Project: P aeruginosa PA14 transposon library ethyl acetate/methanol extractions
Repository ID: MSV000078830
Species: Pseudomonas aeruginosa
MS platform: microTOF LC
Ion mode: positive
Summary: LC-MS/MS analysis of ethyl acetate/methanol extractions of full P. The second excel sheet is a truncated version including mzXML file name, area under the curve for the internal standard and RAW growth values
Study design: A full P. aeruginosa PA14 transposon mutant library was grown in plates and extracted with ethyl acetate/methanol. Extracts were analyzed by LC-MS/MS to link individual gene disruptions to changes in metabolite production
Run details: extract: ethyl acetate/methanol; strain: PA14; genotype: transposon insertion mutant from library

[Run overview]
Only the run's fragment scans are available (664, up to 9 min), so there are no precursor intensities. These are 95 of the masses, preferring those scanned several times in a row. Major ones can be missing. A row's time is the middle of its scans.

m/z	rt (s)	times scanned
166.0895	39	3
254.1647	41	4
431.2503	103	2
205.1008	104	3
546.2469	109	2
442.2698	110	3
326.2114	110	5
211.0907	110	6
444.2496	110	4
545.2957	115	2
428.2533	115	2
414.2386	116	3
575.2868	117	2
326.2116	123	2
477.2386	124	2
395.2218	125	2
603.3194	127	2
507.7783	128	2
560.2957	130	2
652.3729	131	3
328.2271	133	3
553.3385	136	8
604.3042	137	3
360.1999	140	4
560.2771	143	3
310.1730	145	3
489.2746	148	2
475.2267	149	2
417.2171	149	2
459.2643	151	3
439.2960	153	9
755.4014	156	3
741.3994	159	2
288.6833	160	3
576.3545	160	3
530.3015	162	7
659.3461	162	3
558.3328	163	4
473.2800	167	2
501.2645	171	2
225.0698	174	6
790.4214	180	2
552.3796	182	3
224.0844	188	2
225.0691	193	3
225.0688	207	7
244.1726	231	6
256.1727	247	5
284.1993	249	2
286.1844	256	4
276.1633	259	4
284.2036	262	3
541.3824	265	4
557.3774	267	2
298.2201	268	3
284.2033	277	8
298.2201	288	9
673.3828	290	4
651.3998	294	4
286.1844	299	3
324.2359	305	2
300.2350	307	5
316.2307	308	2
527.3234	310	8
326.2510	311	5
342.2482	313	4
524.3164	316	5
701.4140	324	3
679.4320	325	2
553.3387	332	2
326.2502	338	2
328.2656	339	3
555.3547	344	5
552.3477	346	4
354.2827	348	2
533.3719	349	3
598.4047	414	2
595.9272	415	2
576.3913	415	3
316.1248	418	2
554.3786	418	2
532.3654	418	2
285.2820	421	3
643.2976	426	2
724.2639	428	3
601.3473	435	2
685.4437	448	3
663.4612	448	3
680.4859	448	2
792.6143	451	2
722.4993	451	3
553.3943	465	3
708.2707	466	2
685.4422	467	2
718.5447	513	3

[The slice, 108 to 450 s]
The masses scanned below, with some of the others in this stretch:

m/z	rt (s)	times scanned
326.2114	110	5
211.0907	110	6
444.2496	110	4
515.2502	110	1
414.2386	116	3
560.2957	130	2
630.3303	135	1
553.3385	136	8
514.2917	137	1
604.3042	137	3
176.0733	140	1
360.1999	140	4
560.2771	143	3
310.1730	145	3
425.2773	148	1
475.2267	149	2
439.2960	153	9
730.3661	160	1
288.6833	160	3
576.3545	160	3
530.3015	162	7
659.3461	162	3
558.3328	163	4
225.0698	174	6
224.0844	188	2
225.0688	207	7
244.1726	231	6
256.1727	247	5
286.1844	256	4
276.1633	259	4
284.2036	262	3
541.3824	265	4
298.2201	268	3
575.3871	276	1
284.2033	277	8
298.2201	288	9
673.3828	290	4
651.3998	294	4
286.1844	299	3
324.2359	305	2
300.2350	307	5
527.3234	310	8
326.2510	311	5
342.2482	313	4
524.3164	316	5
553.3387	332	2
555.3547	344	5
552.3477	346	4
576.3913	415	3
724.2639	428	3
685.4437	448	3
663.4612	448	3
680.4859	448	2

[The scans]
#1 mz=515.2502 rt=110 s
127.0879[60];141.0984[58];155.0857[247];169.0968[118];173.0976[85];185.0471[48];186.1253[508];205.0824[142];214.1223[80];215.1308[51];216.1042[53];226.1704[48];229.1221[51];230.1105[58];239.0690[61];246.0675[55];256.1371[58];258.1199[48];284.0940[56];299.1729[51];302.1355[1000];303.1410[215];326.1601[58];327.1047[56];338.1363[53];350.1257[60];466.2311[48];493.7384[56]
Ion C21H35N6O9+, likely [M+H]+ of C21H34N6O9; structure open. Class: Carboxylic acids and derivatives.
Chance of each structure for C21H34N6O9 [M+H]+:
  CC(C)C(NC(=O)C(N)CC(N)=O)C(=O)N1CCCC1C(=O)NCC(=O)NC(CCC(=O)O)C(=O)O (in silico) 0.21
  none of these 0.79

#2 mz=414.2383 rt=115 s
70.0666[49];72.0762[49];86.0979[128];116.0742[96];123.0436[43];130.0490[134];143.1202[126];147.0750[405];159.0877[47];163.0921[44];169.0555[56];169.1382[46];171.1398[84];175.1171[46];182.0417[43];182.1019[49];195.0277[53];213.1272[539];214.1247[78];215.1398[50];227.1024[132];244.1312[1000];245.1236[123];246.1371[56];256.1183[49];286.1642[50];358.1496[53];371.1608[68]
Ion C18H32N5O6+, likely [M+H]+ of C18H31N5O6; structure open. Class: Polypeptides.
Chance of each structure for C18H31N5O6 [M+H]+:
  CCC(C)C(NC(=O)CN)C(=O)N1CCCC1C(=O)NC(CCC(N)=O)C(=O)O (in silico) 0.12
  CC(C)CC(NC(=O)CN)C(=O)N1CCCC1C(=O)NC(CCC(N)=O)C(=O)O (in silico) 0.08
  none of these 0.80

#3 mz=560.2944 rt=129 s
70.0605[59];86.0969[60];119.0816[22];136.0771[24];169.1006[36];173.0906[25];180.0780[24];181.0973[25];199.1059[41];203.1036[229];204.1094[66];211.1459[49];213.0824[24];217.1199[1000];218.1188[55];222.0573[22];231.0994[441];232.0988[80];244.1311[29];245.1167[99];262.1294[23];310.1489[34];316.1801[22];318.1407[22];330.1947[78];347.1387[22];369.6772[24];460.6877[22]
Ion C24H42N5O10+, likely [M+H]+ of C24H41N5O10; structure open. Class: Polypeptides.
Chance of each structure for C24H41N5O10 [M+H]+:
  CCC(C)C(NC(=O)C(CCC(=O)O)NC(=O)C(N)C(C)O)C(=O)N1CCCC1C(=O)NC(C(=O)O)C(C)O (in silico) 0.12
  CC(C)CC(NC(=O)C(CCC(=O)O)NC(=O)C(N)C(C)O)C(=O)N1CCCC1C(=O)NC(C(=O)O)C(C)O (in silico) 0.07
  none of these 0.81

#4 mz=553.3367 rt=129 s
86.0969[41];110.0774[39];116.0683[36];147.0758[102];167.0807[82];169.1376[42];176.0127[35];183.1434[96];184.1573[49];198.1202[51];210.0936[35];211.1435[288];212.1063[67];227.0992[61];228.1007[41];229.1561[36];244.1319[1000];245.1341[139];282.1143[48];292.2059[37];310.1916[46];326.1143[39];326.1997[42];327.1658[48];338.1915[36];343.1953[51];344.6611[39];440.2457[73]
Ion C26H45N6O7+, likely [M+H]+ of C26H44N6O7; structure open.

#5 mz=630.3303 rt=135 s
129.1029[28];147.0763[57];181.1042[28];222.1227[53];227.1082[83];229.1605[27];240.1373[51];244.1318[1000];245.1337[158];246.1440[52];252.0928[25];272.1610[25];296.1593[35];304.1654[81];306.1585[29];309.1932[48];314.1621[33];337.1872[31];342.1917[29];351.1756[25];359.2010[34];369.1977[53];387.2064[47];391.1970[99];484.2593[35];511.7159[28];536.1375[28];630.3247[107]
Ion C30H44N7O8+, likely [M+H]+ of C30H43N7O8; structure open. Class: Polypeptides.
Chance of each structure for C30H43N7O8 [M+H]+:
  NCCCCC(NC(=O)C1CCC(=O)N1)C(=O)NC(Cc1ccccc1)C(=O)N1CCCC1C(=O)NC(CCC(N)=O)C(=O)O (in silico) 0.23
  none of these 0.77

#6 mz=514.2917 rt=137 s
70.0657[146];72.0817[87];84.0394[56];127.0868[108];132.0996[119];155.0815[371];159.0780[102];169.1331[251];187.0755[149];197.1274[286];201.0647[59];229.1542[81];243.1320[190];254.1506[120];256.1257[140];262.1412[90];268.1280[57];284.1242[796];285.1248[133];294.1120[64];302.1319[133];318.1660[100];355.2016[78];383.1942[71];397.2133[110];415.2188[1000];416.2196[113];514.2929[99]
Ion C23H40N5O8+, likely [M+H]+ of C23H39N5O8; structure open.

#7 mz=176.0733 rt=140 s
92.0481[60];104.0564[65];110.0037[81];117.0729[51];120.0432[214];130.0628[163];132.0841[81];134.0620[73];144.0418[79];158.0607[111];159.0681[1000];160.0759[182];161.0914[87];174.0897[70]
Ion C10H10NO2+, likely [M+H]+ of C10H9NO2; structure open.
Chance of each structure for C10H9NO2 [M+H]+:
  Cc1cc(O)c2ccccc2[n+]1[O-] (in silico) 0.18
  none of these 0.82

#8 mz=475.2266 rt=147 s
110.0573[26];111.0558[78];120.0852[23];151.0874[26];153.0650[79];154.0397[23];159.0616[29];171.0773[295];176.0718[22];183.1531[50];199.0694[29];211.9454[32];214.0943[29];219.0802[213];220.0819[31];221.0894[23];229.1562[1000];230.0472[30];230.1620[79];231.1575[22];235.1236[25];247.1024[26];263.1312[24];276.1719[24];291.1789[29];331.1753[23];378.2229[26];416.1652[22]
The ion is C20H35N4O7S+.

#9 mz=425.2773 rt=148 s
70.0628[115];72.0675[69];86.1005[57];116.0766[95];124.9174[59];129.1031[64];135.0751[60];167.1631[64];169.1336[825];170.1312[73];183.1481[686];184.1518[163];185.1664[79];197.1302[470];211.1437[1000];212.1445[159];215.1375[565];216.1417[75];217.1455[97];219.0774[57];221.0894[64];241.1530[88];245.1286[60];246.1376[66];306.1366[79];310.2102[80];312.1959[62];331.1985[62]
Ion C21H37N4O5+, likely [M+H]+ of C21H36N4O5; structure open.
Chance of each structure for C21H36N4O5 [M+H]+:
  CC(C)CC(N)C(=O)N1CCCC1C(=O)NC(C(=O)N1CCCC1C(=O)O)C(C)C (in silico) 0.14
  CCC(C)C(N)C(=O)N1CCCC1C(=O)NC(C(=O)N1CCCC1C(=O)O)C(C)C (in silico) 0.04
  none of these 0.82

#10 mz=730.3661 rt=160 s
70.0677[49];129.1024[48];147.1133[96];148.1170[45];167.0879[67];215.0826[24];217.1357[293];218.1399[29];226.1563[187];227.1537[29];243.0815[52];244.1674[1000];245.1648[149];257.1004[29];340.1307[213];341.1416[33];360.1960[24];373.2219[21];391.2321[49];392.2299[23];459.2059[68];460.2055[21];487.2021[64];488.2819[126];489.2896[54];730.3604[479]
Ion C35H52N7O8S+, likely [M+H]+ of C35H51N7O8S; structure open. Class: Polypeptides.
Chance of each structure for C35H51N7O8S [M+H]+:
  CSCCC(NC(=O)C1CCC(=O)N1)C(=O)N1CCCC1C(=O)NC(Cc1ccccc1)C(=O)N1CCCC1C(=O)NC(CCCCN)C(=O)O (in silico) 0.22
  none of these 0.78

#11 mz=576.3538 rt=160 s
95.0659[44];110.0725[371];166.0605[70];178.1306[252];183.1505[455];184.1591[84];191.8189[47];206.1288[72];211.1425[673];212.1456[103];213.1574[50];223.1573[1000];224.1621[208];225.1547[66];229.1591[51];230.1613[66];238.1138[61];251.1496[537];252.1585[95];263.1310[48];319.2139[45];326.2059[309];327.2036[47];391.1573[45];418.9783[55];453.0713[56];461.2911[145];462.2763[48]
Ion C28H46N7O6+, likely [M+H]+ of C28H45N7O6; structure open. Class: Polypeptides.

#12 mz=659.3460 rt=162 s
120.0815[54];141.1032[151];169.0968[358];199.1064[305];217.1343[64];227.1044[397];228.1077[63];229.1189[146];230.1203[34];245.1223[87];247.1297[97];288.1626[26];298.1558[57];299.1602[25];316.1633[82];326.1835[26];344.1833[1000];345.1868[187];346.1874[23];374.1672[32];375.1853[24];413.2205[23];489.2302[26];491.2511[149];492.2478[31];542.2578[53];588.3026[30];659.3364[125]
Ion C32H47N6O9+, likely [M+H]+ of C32H46N6O9; structure open. Class: Carboxylic acids and derivatives.
Chance of each structure for C32H46N6O9 [M+H]+:
  CC(N)C(=O)N1CCCC1C(=O)NC(Cc1ccccc1)C(=O)N1CCCC1C(=O)NC(CCC(=O)O)C(=O)NC(C(=O)O)C(C)C (in silico) 0.22
  none of these 0.78

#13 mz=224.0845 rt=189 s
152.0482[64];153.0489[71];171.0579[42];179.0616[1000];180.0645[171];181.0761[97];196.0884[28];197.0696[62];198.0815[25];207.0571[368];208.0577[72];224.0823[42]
Best structure, with high confidence: phenazine-1-carboxamide, NC(=O)c1cccc2nc3ccccc3nc12 (C13H9N3O, [M+H]+). Class: Diazanaphthalenes.
Chance of each structure for C13H9N3O [M+H]+:
  phenazine-1-carboxamide, NC(=O)c1cccc2nc3ccccc3nc12 0.94
  none of these 0.06

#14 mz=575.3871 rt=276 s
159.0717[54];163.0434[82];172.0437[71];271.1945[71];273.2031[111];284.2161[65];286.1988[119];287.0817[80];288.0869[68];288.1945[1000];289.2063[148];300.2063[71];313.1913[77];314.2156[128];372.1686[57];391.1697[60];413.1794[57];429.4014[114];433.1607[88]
Ion C36H51N2O4+, likely [2M+H]+ of C18H25NO2; structure open. Class: Quinolines and derivatives. Another ion of the same compound would help confirm this.

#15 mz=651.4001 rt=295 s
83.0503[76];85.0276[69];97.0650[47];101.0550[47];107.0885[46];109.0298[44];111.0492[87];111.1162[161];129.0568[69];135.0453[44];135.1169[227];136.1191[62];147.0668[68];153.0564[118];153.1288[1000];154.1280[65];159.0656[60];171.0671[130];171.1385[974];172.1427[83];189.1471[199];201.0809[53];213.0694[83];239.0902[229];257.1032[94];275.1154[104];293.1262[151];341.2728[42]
The ion is C32H59O13+. Class: Fatty Acyls.

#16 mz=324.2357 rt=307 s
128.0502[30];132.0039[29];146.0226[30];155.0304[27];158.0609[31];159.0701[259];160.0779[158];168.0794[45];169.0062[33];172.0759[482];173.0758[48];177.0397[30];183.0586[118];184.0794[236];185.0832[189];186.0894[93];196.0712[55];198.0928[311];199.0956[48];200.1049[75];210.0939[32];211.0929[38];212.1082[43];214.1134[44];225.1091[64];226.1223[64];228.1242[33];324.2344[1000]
The ion is C22H30NO+. Class: Quinolines and derivatives.

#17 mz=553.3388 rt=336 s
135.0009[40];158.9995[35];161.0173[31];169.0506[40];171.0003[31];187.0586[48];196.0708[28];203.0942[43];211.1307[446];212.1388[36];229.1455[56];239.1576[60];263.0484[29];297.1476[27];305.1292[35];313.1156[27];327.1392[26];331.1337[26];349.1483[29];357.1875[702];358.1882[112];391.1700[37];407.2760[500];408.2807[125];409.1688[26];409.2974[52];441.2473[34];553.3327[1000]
Ion C28H50NaO9+, likely [M+Na]+ of C28H50O9; structure open. Class: Fatty Acyls.
Chance of each structure for C28H50O9 [M+Na]+:
  CCCCCCC=CCC(CC(=O)OC(CCCCCCC)CC(=O)O)OC1OC(C)C(O)C(O)C1O 0.12
  CCCCCCCC=CC(CC(=O)O)OC(=O)CC(CCCCCCC)OC1OC(C)C(O)C(O)C1O (in silico) 0.11
  none of these 0.77

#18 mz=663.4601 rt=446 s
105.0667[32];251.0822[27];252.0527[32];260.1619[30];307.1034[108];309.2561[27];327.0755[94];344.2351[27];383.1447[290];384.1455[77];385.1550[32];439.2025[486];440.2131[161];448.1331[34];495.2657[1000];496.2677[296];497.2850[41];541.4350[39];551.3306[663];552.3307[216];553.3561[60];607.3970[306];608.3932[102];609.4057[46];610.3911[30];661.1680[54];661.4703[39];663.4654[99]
Mass differences fit C4H8 to 607.3970. [M+H]+ of C42H63O4P, probably Tris(2,4-di-tert-butylphenyl)phosphate, CC(C)(C)c1ccc(OP(=O)(Oc2ccc(C(C)(C)C)cc2C(C)(C)C)Oc2ccc(C(C)(C)C)cc2C(C)(C)C)c(C(C)(C)C)c1.
Chance of each structure for C42H63O4P [M+H]+:
  Tris(2,4-di-tert-butylphenyl)phosphate, CC(C)(C)c1ccc(OP(=O)(Oc2ccc(C(C)(C)C)cc2C(C)(C)C)Oc2ccc(C(C)(C)C)cc2C(C)(C)C)c(C(C)(C)C)c1 0.83
  none of these 0.17

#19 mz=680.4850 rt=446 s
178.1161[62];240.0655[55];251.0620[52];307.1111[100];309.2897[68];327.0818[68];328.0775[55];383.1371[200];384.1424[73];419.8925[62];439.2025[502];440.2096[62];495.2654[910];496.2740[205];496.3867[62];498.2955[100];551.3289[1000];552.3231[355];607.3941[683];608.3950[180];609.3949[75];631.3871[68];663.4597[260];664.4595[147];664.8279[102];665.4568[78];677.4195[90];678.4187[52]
Comes out with scan 18, and together they fit one molecule, C42H63O4P, as [M+H]+ there and [M+NH4]+ here. So this ion is probably C42H67NO4P+.

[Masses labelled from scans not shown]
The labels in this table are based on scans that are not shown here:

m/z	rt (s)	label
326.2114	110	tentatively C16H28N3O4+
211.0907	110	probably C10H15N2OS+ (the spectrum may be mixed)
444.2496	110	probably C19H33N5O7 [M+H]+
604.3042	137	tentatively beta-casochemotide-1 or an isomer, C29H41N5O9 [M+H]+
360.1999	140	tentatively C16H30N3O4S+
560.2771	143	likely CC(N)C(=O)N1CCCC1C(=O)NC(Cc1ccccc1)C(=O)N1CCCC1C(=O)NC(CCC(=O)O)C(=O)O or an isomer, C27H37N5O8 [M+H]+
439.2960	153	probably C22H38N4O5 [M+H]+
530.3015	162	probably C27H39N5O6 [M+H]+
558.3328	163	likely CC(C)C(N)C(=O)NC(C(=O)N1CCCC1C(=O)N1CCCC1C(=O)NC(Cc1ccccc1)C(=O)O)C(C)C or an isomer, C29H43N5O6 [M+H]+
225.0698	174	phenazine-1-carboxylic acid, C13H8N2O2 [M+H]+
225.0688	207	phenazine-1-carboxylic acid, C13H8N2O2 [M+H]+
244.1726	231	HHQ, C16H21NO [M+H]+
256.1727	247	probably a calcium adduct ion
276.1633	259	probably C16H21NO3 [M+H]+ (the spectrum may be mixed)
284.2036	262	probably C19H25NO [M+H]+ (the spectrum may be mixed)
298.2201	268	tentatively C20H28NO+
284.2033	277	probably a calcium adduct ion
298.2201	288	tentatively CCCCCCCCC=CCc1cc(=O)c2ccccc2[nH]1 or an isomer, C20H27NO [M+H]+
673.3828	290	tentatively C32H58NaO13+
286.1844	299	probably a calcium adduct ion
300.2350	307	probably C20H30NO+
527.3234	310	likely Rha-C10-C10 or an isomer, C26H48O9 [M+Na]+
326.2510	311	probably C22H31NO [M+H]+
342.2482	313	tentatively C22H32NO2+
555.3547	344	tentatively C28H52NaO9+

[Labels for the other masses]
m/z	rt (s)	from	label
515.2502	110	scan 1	probably C21H34N6O9 [M+H]+
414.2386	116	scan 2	probably C18H31N5O6 [M+H]+
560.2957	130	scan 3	probably C24H41N5O10 [M+H]+
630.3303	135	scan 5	probably C30H43N7O8 [M+H]+
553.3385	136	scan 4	probably C26H44N6O7 [M+H]+
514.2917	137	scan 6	probably C23H39N5O8 [M+H]+
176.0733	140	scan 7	probably C10H9NO2 [M+H]+
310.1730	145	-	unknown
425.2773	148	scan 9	probably C21H36N4O5 [M+H]+
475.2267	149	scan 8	C20H35N4O7S+
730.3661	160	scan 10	probably C35H51N7O8S [M+H]+
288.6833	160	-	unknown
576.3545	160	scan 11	probably C28H45N7O6 [M+H]+
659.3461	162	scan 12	probably C32H46N6O9 [M+H]+
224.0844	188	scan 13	phenazine-1-carboxamide, C13H9N3O [M+H]+
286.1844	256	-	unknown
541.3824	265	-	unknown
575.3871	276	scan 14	probably C18H25NO2 [2M+H]+
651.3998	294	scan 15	C32H59O13+
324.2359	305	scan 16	C22H30NO+
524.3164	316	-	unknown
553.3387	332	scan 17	probably C28H50O9 [M+Na]+
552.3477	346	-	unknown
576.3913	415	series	likely an ethoxylated polymer, one of a series with steps of C2H4O
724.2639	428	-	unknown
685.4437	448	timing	probably [M+Na]+ of the molecule that gives 663.4612 (likely Tris(2,4-di-tert-butylphenyl)phosphate), usually a lab contaminant
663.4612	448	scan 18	likely Tris(2,4-di-tert-butylphenyl)phosphate, C42H63O4P [M+H]+, usually a lab contaminant
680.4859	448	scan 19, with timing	probably [M+NH4]+ of the molecule that gives 663.4612 (likely Tris(2,4-di-tert-butylphenyl)phosphate), usually a lab contaminant

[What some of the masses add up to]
- At 448 s, 3 masses probably come from one molecule, likely Tris(2,4-di-tert-butylphenyl)phosphate (C42H63O4P), usually a lab contaminant: 663.4612 [M+H]+, 685.4437 [M+Na]+ and 680.4859 [M+NH4]+.